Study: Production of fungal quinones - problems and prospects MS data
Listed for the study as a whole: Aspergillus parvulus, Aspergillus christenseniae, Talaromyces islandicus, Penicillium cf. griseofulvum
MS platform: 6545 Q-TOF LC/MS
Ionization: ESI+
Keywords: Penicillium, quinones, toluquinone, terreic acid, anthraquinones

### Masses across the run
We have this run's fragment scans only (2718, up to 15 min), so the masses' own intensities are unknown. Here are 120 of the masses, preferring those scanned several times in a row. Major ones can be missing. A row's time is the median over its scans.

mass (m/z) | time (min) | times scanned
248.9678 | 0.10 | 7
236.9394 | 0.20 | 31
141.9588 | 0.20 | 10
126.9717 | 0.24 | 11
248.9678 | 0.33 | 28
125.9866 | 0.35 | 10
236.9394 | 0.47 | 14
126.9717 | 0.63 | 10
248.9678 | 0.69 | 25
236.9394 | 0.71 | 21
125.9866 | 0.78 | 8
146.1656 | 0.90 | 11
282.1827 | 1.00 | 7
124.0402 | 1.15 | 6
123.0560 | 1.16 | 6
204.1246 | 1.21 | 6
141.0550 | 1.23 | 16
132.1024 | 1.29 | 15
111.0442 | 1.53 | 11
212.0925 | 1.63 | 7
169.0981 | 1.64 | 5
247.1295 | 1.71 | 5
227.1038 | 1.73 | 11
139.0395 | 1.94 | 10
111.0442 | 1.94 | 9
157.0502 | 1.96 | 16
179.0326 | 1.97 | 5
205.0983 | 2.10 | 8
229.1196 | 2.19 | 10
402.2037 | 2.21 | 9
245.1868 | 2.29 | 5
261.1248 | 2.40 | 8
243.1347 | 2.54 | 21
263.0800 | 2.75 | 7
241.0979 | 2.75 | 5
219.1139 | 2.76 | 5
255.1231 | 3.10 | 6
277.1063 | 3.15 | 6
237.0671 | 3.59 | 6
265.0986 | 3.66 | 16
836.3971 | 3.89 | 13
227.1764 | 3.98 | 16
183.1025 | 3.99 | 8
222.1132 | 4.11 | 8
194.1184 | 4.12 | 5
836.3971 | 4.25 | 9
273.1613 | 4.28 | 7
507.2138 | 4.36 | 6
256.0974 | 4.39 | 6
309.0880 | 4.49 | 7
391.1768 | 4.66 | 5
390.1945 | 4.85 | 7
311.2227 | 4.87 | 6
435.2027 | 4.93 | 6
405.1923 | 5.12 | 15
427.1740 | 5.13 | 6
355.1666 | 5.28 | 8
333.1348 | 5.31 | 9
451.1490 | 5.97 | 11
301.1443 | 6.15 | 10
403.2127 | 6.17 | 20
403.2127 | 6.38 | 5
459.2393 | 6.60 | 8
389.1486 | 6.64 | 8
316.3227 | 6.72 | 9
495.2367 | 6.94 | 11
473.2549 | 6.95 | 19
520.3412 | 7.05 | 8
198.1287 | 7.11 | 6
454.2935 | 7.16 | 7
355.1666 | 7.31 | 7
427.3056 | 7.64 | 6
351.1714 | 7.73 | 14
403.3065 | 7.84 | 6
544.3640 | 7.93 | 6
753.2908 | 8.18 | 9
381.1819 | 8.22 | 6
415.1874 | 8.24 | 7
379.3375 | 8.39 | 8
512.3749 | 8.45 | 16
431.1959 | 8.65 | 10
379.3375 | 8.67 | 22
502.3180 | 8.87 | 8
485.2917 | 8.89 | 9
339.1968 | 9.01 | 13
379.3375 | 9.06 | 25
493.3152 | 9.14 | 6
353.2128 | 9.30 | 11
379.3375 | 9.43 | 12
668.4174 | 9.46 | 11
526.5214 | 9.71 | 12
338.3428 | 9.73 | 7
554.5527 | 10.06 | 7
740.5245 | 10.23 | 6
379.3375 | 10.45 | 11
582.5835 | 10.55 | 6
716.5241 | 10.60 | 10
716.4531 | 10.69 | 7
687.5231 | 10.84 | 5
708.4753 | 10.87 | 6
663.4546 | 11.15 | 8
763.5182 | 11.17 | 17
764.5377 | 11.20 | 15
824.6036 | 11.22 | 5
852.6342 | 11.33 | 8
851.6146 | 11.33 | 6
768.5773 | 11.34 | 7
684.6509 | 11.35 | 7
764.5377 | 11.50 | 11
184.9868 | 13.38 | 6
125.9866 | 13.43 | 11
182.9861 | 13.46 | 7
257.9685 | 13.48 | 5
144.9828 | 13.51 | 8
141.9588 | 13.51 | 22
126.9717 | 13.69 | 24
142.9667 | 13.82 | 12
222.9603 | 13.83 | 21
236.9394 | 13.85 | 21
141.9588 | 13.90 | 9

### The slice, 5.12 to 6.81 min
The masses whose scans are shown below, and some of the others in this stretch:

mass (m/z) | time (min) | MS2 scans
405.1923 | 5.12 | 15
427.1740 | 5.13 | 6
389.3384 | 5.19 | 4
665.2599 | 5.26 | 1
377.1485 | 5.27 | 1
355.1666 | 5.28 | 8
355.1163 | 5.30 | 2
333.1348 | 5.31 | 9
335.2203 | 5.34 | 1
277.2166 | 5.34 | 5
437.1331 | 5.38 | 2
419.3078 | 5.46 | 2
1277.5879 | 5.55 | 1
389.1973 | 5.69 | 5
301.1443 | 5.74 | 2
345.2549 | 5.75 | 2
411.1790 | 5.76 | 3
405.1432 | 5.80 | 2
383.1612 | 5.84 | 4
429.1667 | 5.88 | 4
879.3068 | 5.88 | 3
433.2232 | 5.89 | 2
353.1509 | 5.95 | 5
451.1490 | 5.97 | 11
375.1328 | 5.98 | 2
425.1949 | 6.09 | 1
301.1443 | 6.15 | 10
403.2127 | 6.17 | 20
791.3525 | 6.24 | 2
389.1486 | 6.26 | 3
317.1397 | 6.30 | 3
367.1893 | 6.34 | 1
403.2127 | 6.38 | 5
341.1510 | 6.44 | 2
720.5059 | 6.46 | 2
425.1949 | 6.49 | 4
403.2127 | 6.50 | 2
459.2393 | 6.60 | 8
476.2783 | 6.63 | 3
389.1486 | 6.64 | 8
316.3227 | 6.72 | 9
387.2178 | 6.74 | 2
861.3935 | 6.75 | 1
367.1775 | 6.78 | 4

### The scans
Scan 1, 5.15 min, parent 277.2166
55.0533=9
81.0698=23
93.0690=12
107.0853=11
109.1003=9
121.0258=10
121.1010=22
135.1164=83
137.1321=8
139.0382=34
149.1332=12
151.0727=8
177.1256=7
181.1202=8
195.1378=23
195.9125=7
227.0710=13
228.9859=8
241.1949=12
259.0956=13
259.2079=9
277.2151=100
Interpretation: Composition C18H29O2+; not identified further. Confidence 0.99.
Peaks:
- m/z 55.0533 C4H7+
- m/z 81.0698 C6H9+
- m/z 93.0690 C7H9+
- m/z 107.0853 C8H11+
- m/z 109.1003 C8H13+
- m/z 121.1010 C9H13+
- m/z 135.1164 C10H15+
- m/z 137.1321 C10H17+
- m/z 177.1256 C12H17O+
- m/z 195.1378 C12H19O2+ loss of C6H10
- m/z 241.1949 C18H25+ loss of 2 H2O
- m/z 277.2151 C18H29O2+ (precursor)

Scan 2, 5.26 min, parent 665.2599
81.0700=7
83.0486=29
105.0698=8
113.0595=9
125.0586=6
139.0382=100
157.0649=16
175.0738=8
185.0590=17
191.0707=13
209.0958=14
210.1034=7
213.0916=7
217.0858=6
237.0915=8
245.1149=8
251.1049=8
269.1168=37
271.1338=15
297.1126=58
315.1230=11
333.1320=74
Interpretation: The ion at 333.1320 would be the monomer if this is a proton-bound dimer. Low-mass fragments fit 105.0698 C8H9+, 81.0700 C6H9+. Formula candidates: C36H41O12+, score 0.12.

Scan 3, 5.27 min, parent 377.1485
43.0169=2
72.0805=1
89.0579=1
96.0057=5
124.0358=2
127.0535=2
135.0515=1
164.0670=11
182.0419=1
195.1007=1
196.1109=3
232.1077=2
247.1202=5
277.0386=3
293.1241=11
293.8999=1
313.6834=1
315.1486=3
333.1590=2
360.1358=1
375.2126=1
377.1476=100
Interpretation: Best ion formula, uncertain: C20H22N2NaO4+. Confidence 0.64.
Peaks:
- m/z 43.0169 C2H3O+
- m/z 72.0805 C4H10N+
- m/z 96.0057 C2H3NNaO2+
- m/z 124.0358 C4H7NNaO2+
- m/z 127.0535 C10H7+
- m/z 135.0515 C5H8N2NaO+
- m/z 164.0670 C7H11NNaO2+
- m/z 182.0419 C6H9NNaO4+
- m/z 195.1007 C11H15O3+
- m/z 196.1109 C14H14N+
- m/z 232.1077 C15H15NNa+
- m/z 247.1202 C15H16N2Na+
- m/z 293.1241 C16H18N2NaO2+ loss of C4H4O2
- m/z 377.1476 C20H22N2NaO4+ (precursor)

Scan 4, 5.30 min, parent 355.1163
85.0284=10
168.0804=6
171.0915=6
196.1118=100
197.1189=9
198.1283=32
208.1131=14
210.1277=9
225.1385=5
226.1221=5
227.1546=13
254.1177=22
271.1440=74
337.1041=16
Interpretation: Composition C18H20NaO6+; not identified further. Another ion of the same compound would help confirm this. Much of the strong signal is not assigned to this ion.

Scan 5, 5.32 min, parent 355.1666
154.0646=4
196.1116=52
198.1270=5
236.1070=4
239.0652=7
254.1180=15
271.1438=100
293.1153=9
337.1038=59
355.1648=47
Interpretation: Ion C20H23N2O4+, likely [M+H]+ of C20H22N2O4; structure open. Confidence 0.94.
Peaks:
- m/z 154.0646 C11H8N+
- m/z 196.1116 C14H14N+
- m/z 198.1270 C14H16N+
- m/z 236.1070 C16H14NO+
- m/z 254.1180 C16H16NO2+
- m/z 271.1438 C16H19N2O2+ loss of C4H4O2
- m/z 293.1153 C19H17O3+ loss of CH6N2O
- m/z 355.1648 C20H23N2O4+ (precursor)

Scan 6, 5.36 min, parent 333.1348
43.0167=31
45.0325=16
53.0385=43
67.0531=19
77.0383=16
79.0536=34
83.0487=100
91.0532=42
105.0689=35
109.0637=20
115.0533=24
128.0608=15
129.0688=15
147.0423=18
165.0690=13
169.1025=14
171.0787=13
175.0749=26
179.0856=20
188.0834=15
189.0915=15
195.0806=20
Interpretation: Ion C18H21O6+, likely [M+H]+ of C18H20O6; structure open. Confidence 0.91.
Peaks:
- m/z 43.0167 C2H3O+
- m/z 45.0325 C2H5O+
- m/z 53.0385 C4H5+
- m/z 67.0531 C5H7+
- m/z 77.0383 C6H5+
- m/z 79.0536 C6H7+
- m/z 83.0487 C5H7O+
- m/z 91.0532 C7H7+
- m/z 105.0689 C8H9+
- m/z 109.0637 C7H9O+
- m/z 115.0533 C9H7+
- m/z 128.0608 C10H8+•
- m/z 129.0688 C10H9+
- m/z 165.0690 C13H9+
- m/z 171.0787 C12H11O+
- m/z 175.0749 C11H11O2+
- m/z 179.0856 C14H11+
- m/z 188.0834 C12H12O2+•
- m/z 189.0915 C12H13O2+
- m/z 195.0806 C14H11O+

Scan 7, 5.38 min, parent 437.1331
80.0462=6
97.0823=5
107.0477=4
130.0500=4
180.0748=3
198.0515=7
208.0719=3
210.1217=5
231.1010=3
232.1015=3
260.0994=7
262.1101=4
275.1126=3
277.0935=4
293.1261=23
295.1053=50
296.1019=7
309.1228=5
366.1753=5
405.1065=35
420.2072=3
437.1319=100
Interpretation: Ion C21H22N2NaO7+, likely [M+Na]+ of C21H22N2O7; structure open. This scan alone may not settle the call. Confidence 0.87.
Peaks:
- m/z 80.0462 C3H7NNa+
- m/z 107.0477 C7H7O+
- m/z 130.0500 C5H8NO3+
- m/z 198.0515 C10H9NNaO2+
- m/z 208.0719 C12H11NNaO+
- m/z 231.1010 C14H15O3+
- m/z 277.0935 C15H14N2NaO2+
- m/z 296.1019 C19H15NNaO+
- m/z 309.1228 C18H17N2O3+
- m/z 405.1065 C20H18N2NaO6+ loss of CH4O
- m/z 437.1319 C21H22N2NaO7+ (precursor)

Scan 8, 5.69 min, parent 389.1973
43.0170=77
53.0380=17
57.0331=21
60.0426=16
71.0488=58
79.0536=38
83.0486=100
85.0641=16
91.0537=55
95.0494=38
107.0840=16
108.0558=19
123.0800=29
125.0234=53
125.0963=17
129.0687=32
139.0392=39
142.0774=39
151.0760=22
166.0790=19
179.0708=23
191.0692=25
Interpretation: Tentatively 7-desmethylcitreoviridin, COc1cc(=O)oc(C=CC=CC=CC=CC2(C)OC(C)C(C)(O)C2O)c1C (C22H28O6, [M+H]+). Confidence 0.55.
Peaks:
- m/z 43.0170 C2H3O+
- m/z 53.0380 C4H5+
- m/z 57.0331 C3H5O+
- m/z 71.0488 C4H7O+
- m/z 79.0536 C6H7+
- m/z 83.0486 C5H7O+
- m/z 85.0641 C5H9O+
- m/z 91.0537 C7H7+
- m/z 95.0494 C6H7O+
- m/z 107.0840 C8H11+
- m/z 108.0558 C7H8O+•
- m/z 123.0800 C8H11O+
- m/z 125.0234 C6H5O3+
- m/z 125.0963 C8H13O+
- m/z 129.0687 C10H9+
- m/z 139.0392 C7H7O3+
- m/z 142.0774 C11H10+•
- m/z 179.0708 C10H11O3+
- m/z 191.0692 C11H11O3+
Candidates for C22H28O6 [M+H]+, with the chance of each:
- 7-desmethylcitreoviridin, COc1cc(=O)oc(C=CC=CC=CC=CC2(C)OC(C)C(C)(O)C2O)c1C (55%)
- COc1cc(=O)oc(C=CC=CC=CC(C)=CC2(C)OCC(C)(O)C2O)c1C (12%)
- Cc1cc(C)c(=O)oc1C=CC=CC=CC1OC2(C)C(C)OC(C)(C1O)C2O (in silico) (3%)
- not listed (30%)

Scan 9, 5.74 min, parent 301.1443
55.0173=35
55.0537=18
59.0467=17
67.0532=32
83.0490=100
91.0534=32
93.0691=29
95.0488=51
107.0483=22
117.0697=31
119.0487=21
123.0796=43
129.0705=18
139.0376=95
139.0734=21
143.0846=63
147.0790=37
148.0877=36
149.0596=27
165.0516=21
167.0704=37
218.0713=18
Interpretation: Best ion formula, uncertain: C18H21O4+. Possibly formed in the source. Confidence 0.80.
Peaks:
- m/z 55.0173 C3H3O+
- m/z 55.0537 C4H7+
- m/z 67.0532 C5H7+
- m/z 83.0490 C5H7O+
- m/z 91.0534 C7H7+
- m/z 93.0691 C7H9+
- m/z 95.0488 C6H7O+
- m/z 107.0483 C7H7O+
- m/z 117.0697 C9H9+
- m/z 119.0487 C8H7O+
- m/z 123.0796 C8H11O+
- m/z 129.0705 C10H9+
- m/z 139.0376 C7H7O3+
- m/z 143.0846 C11H11+
- m/z 147.0790 C10H11O+
- m/z 148.0877 C10H12O+•
- m/z 149.0596 C9H9O2+
- m/z 167.0704 C9H11O3+
- m/z 218.0713 C16H10O+•

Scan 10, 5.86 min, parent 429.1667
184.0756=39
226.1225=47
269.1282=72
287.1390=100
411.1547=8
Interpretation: Formula candidates: C22H25N2O7+, score 0.60. The first would be C22H24N2O7 as [M+H]+. If C22H25N2O7+: fragment formulas: 411.1547 C22H23N2O6+, 287.1390 C16H19N2O3+, 269.1282 C16H17N2O2+, 226.1225 C15H16NO+, 184.0756 C12H10NO+.

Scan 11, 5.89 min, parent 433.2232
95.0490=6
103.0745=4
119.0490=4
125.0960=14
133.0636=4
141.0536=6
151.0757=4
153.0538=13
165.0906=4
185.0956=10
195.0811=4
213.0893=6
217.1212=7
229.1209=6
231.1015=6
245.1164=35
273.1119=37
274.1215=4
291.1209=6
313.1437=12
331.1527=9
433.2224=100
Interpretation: Best ion formula, uncertain: C24H33O7+. Confidence 0.55.
Peaks:
- m/z 95.0490 C6H7O+
- m/z 103.0745 C5H11O2+
- m/z 119.0490 C8H7O+
- m/z 125.0960 C8H13O+
- m/z 133.0636 C9H9O+
- m/z 141.0536 C7H9O3+
- m/z 151.0757 C9H11O2+
- m/z 153.0538 C8H9O3+
- m/z 165.0906 C10H13O2+
- m/z 185.0956 C13H13O+
- m/z 195.0811 C14H11O+
- m/z 213.0893 C14H13O2+
- m/z 217.1212 C14H17O2+
- m/z 229.1209 C15H17O2+
- m/z 231.1015 C14H15O3+
- m/z 245.1164 C15H17O3+
- m/z 273.1119 C16H17O4+
- m/z 291.1209 C16H19O5+
- m/z 313.1437 C19H21O4+
- m/z 331.1527 C19H23O5+
- m/z 433.2224 C24H33O7+ (precursor)

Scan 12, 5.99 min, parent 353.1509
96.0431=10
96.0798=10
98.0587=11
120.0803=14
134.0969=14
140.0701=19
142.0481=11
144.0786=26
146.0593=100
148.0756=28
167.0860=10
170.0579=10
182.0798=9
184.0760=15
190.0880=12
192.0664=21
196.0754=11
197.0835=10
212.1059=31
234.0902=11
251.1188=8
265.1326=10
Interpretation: Ion C20H21N2O4+, likely [M+H]+ of C20H20N2O4; structure open. Confidence 0.91.
Peaks:
- m/z 96.0431 C5H6NO+
- m/z 96.0798 C6H10N+
- m/z 98.0587 C5H8NO+
- m/z 120.0803 C8H10N+
- m/z 134.0969 C9H12N+
- m/z 140.0701 C7H10NO2+
- m/z 146.0593 C9H8NO+
- m/z 148.0756 C9H10NO+
- m/z 167.0860 C13H11+
- m/z 182.0798 C9H12NO3+
- m/z 184.0760 C12H10NO+
- m/z 192.0664 C13H8N2+•
- m/z 196.0754 C13H10NO+
- m/z 197.0835 C13H11NO+•
- m/z 212.1059 C14H14NO+
- m/z 234.0902 C16H12NO+
- m/z 265.1326 C17H17N2O+ loss of C3H4O3

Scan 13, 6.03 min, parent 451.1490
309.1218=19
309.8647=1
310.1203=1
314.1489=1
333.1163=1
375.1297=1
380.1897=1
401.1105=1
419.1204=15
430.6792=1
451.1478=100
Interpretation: Best ion formula, uncertain: C22H24N2NaO7+. Confidence 0.77.
Peaks:
- m/z 310.1203 C20H17NNaO+
- m/z 314.1489 C20H21NNaO+
- m/z 375.1297 C20H20N2NaO4+ loss of C2H4O3
- m/z 419.1204 C21H20N2NaO6+ loss of CH4O
- m/z 451.1478 C22H24N2NaO7+ (precursor)

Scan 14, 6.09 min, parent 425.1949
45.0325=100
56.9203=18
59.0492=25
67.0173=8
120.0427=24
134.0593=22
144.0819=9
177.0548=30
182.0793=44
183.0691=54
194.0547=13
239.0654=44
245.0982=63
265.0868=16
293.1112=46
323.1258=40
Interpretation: Ion C23H30NaO6+, likely [M+Na]+ of C23H30O6; structure open. Another ion of the same compound would help confirm this. Confidence 0.93.
Peaks:
- m/z 45.0325 C2H5O+
- m/z 59.0492 C3H7O+
- m/z 67.0173 C4H3O+
- m/z 177.0548 C10H9O3+
- m/z 239.0654 C13H12NaO3+
- m/z 245.0982 C9H18NaO6+

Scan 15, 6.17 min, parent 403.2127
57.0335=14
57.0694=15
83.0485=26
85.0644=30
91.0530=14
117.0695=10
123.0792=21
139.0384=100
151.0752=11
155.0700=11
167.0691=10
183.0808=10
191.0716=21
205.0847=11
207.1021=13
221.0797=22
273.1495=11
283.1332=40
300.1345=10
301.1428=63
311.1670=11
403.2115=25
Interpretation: Ion C23H31O6+, likely [M+H]+ of C23H30O6; structure open. Confidence 0.92.
Peaks:
- m/z 57.0335 C3H5O+
- m/z 57.0694 C4H9+
- m/z 83.0485 C5H7O+
- m/z 85.0644 C5H9O+
- m/z 91.0530 C7H7+
- m/z 117.0695 C9H9+
- m/z 123.0792 C8H11O+
- m/z 139.0384 C7H7O3+
- m/z 151.0752 C9H11O2+
- m/z 155.0700 C8H11O3+
- m/z 167.0691 C9H11O3+
- m/z 183.0808 C13H11O+
- m/z 205.0847 C12H13O3+
- m/z 207.1021 C12H15O3+
- m/z 221.0797 C12H13O4+
- m/z 283.1332 C18H19O3+
- m/z 301.1428 C18H21O4+
- m/z 403.2115 C23H31O6+ (precursor)

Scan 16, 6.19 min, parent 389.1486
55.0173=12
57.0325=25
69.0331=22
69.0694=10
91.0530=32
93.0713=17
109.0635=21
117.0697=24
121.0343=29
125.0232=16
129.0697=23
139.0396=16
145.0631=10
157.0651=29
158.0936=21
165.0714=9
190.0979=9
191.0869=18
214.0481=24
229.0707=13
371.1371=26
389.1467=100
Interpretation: Composition C21H22N2NaO4+; not identified further. Another ion of the same compound would help confirm this. Confidence 0.90.
Peaks:
- m/z 55.0173 C3H3O+
- m/z 57.0325 C3H5O+
- m/z 69.0331 C4H5O+
- m/z 69.0694 C5H9+
- m/z 91.0530 C7H7+
- m/z 109.0635 C7H9O+
- m/z 117.0697 C9H9+
- m/z 125.0232 C6H5O3+
- m/z 129.0697 C10H9+
- m/z 139.0396 C7H7O3+
- m/z 145.0631 C10H9O+
- m/z 157.0651 C11H9O+
- m/z 158.0936 C9H13NNa+
- m/z 190.0979 C12H14O2+•
- m/z 229.0707 C11H12NNaO3+•
- m/z 371.1371 C21H20N2NaO3+ loss of H2O
- m/z 389.1467 C21H22N2NaO4+ (precursor)

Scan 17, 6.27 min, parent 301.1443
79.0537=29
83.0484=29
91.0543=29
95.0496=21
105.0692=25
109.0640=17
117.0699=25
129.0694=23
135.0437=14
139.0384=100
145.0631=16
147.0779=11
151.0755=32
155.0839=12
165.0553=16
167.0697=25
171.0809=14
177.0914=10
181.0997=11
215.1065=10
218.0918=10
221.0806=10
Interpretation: Composition C18H21O4+; not identified further. Possibly formed in the source. Confidence 0.99.
Peaks:
- m/z 79.0537 C6H7+
- m/z 83.0484 C5H7O+
- m/z 91.0543 C7H7+
- m/z 95.0496 C6H7O+
- m/z 105.0692 C8H9+
- m/z 109.0640 C7H9O+
- m/z 117.0699 C9H9+
- m/z 129.0694 C10H9+
- m/z 135.0437 C8H7O2+
- m/z 139.0384 C7H7O3+
- m/z 145.0631 C10H9O+
- m/z 151.0755 C9H11O2+
- m/z 155.0839 C12H11+
- m/z 167.0697 C9H11O3+
- m/z 171.0809 C12H11O+
- m/z 177.0914 C11H13O2+
- m/z 181.0997 C14H13+
- m/z 215.1065 C14H15O2+ loss of C4H6O2
- m/z 218.0918 C13H14O3+•
- m/z 221.0806 C12H13O4+ loss of C6H8

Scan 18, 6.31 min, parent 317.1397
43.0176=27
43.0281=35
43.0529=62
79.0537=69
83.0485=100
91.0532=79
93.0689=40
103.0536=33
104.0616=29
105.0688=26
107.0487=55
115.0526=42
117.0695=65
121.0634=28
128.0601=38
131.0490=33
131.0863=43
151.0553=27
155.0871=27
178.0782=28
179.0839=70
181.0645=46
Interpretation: Ion C18H21O5+, likely [M+H]+ of C18H20O5; structure open. Confidence 0.95.
Peaks:
- m/z 43.0176 C2H3O+
- m/z 79.0537 C6H7+
- m/z 83.0485 C5H7O+
- m/z 91.0532 C7H7+
- m/z 93.0689 C7H9+
- m/z 103.0536 C8H7+
- m/z 104.0616 C8H8+•
- m/z 105.0688 C8H9+
- m/z 107.0487 C7H7O+
- m/z 115.0526 C9H7+
- m/z 117.0695 C9H9+
- m/z 121.0634 C8H9O+
- m/z 131.0490 C9H7O+
- m/z 178.0782 C14H10+•
- m/z 179.0839 C14H11+
- m/z 181.0645 C13H9O+

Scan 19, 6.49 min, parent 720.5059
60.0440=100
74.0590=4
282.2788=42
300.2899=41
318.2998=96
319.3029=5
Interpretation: Low-mass fragments fit 60.0440 C2H6NO+. Formula candidates: C41H70NO9+, score 0.34.

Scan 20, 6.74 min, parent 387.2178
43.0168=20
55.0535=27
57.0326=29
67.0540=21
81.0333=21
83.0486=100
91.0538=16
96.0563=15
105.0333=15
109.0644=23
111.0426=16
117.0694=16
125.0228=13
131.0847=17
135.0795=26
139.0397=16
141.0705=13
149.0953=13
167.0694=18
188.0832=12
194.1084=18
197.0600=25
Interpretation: Ion C23H31O5+, likely [M+H]+ of C23H30O5; structure open. Confidence 0.78.
Peaks:
- m/z 43.0168 C2H3O+
- m/z 55.0535 C4H7+
- m/z 57.0326 C3H5O+
- m/z 67.0540 C5H7+
- m/z 81.0333 C5H5O+
- m/z 83.0486 C5H7O+
- m/z 91.0538 C7H7+
- m/z 105.0333 C7H5O+
- m/z 109.0644 C7H9O+
- m/z 111.0426 C6H7O2+
- m/z 117.0694 C9H9+
- m/z 125.0228 C6H5O3+
- m/z 131.0847 C10H11+
- m/z 135.0795 C9H11O+
- m/z 141.0705 C11H9+
- m/z 149.0953 C10H13O+
- m/z 167.0694 C9H11O3+
- m/z 188.0832 C12H12O2+•
- m/z 194.1084 C15H14+•
- m/z 197.0600 C13H9O2+

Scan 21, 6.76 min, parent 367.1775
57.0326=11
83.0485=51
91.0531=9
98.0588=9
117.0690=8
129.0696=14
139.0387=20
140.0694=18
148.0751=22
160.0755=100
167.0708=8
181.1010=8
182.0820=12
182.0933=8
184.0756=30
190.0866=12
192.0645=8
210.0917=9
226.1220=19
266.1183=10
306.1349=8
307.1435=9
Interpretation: Low-mass fragments fit 129.0696 C10H9+, 117.0690 C9H9+, 57.0326 C3H5O+. Formula candidates: C20H23N4O3+, score 0.38.

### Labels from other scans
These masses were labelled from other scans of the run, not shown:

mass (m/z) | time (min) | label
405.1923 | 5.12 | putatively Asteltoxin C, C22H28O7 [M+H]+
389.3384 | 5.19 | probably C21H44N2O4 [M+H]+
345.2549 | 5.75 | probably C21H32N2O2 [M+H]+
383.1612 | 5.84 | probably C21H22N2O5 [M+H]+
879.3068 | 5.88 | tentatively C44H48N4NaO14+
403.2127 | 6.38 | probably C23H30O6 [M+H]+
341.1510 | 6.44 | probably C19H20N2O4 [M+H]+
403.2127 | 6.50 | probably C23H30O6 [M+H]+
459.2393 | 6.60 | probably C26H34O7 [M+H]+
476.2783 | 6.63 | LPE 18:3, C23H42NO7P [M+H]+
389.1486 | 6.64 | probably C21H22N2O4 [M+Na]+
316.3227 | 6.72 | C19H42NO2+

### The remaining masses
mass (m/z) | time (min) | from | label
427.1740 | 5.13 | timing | probably [M+Na]+ of the molecule that gives 405.1923 (putatively Asteltoxin C)
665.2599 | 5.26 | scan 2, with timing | probably [2M+H]+ of the molecule that gives 333.1348 (C18H20O6)
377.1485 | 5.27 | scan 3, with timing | probably [M+Na]+ of the molecule that gives 355.1666 (C20H22N2O4)
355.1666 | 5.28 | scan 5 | probably C20H22N2O4 [M+H]+
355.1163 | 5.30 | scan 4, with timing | probably [M+Na]+ of the molecule that gives 333.1348 (C18H20O6)
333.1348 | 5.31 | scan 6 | probably C18H20O6 [M+H]+
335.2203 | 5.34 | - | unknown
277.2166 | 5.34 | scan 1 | C18H29O2+
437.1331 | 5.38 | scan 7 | probably C21H22N2O7 [M+Na]+
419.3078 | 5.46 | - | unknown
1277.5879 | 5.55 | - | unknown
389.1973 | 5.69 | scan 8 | tentatively 7-desmethylcitreoviridin, C22H28O6 [M+H]+
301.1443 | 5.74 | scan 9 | tentatively C18H21O4+
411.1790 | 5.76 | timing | probably [M+Na]+ of the molecule that gives 389.1973 (tentatively 7-desmethylcitreoviridin)
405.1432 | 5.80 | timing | probably [M+Na]+ of the molecule that gives 383.1612 (C21H22N2O5)
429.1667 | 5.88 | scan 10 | unknown
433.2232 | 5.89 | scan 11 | tentatively C24H33O7+
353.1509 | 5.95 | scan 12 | probably C20H20N2O4 [M+H]+
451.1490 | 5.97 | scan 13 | tentatively C22H24N2NaO7+
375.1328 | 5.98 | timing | probably [M+Na]+ of the molecule that gives 353.1509 (C20H20N2O4)
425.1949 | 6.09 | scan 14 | probably C23H30O6 [M+Na]+
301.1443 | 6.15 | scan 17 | C18H21O4+
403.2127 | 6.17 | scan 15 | probably C23H30O6 [M+H]+
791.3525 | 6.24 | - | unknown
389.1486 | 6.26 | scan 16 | probably C21H22N2NaO4+
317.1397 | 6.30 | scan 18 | probably C18H20O5 [M+H]+
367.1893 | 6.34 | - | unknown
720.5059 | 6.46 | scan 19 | unknown
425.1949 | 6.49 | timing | probably [M+Na]+ of the molecule that gives 403.2127 (C23H30O6)
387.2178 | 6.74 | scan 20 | probably C23H30O5 [M+H]+
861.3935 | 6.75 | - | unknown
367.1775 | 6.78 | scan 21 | unknown

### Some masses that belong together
- At 5.12 min, 2 masses probably come from one molecule, putatively Asteltoxin C (C22H28O7): 405.1923 [M+H]+ and 427.1740 [M+Na]+.
- At 5.28 min, 2 masses probably come from one molecule, C20H22N2O4: 355.1666 [M+H]+ and 377.1485 [M+Na]+.
- At 5.31 min, 3 masses probably come from one molecule, C18H20O6: 333.1348 [M+H]+, 355.1163 [M+Na]+ and 665.2599 [2M+H]+.
- At 5.69 min, 2 masses probably come from one molecule, tentatively 7-desmethylcitreoviridin (C22H28O6): 389.1973 [M+H]+ and 411.1790 [M+Na]+.
- At 5.84 min, 2 masses probably come from one molecule, C21H22N2O5: 383.1612 [M+H]+ and 405.1432 [M+Na]+.
- At 5.95 min, 2 masses probably come from one molecule, C20H20N2O4: 353.1509 [M+H]+ and 375.1328 [M+Na]+.
- At 6.50 min, 2 masses probably come from one molecule, C23H30O6: 403.2127 [M+H]+ and 425.1949 [M+Na]+.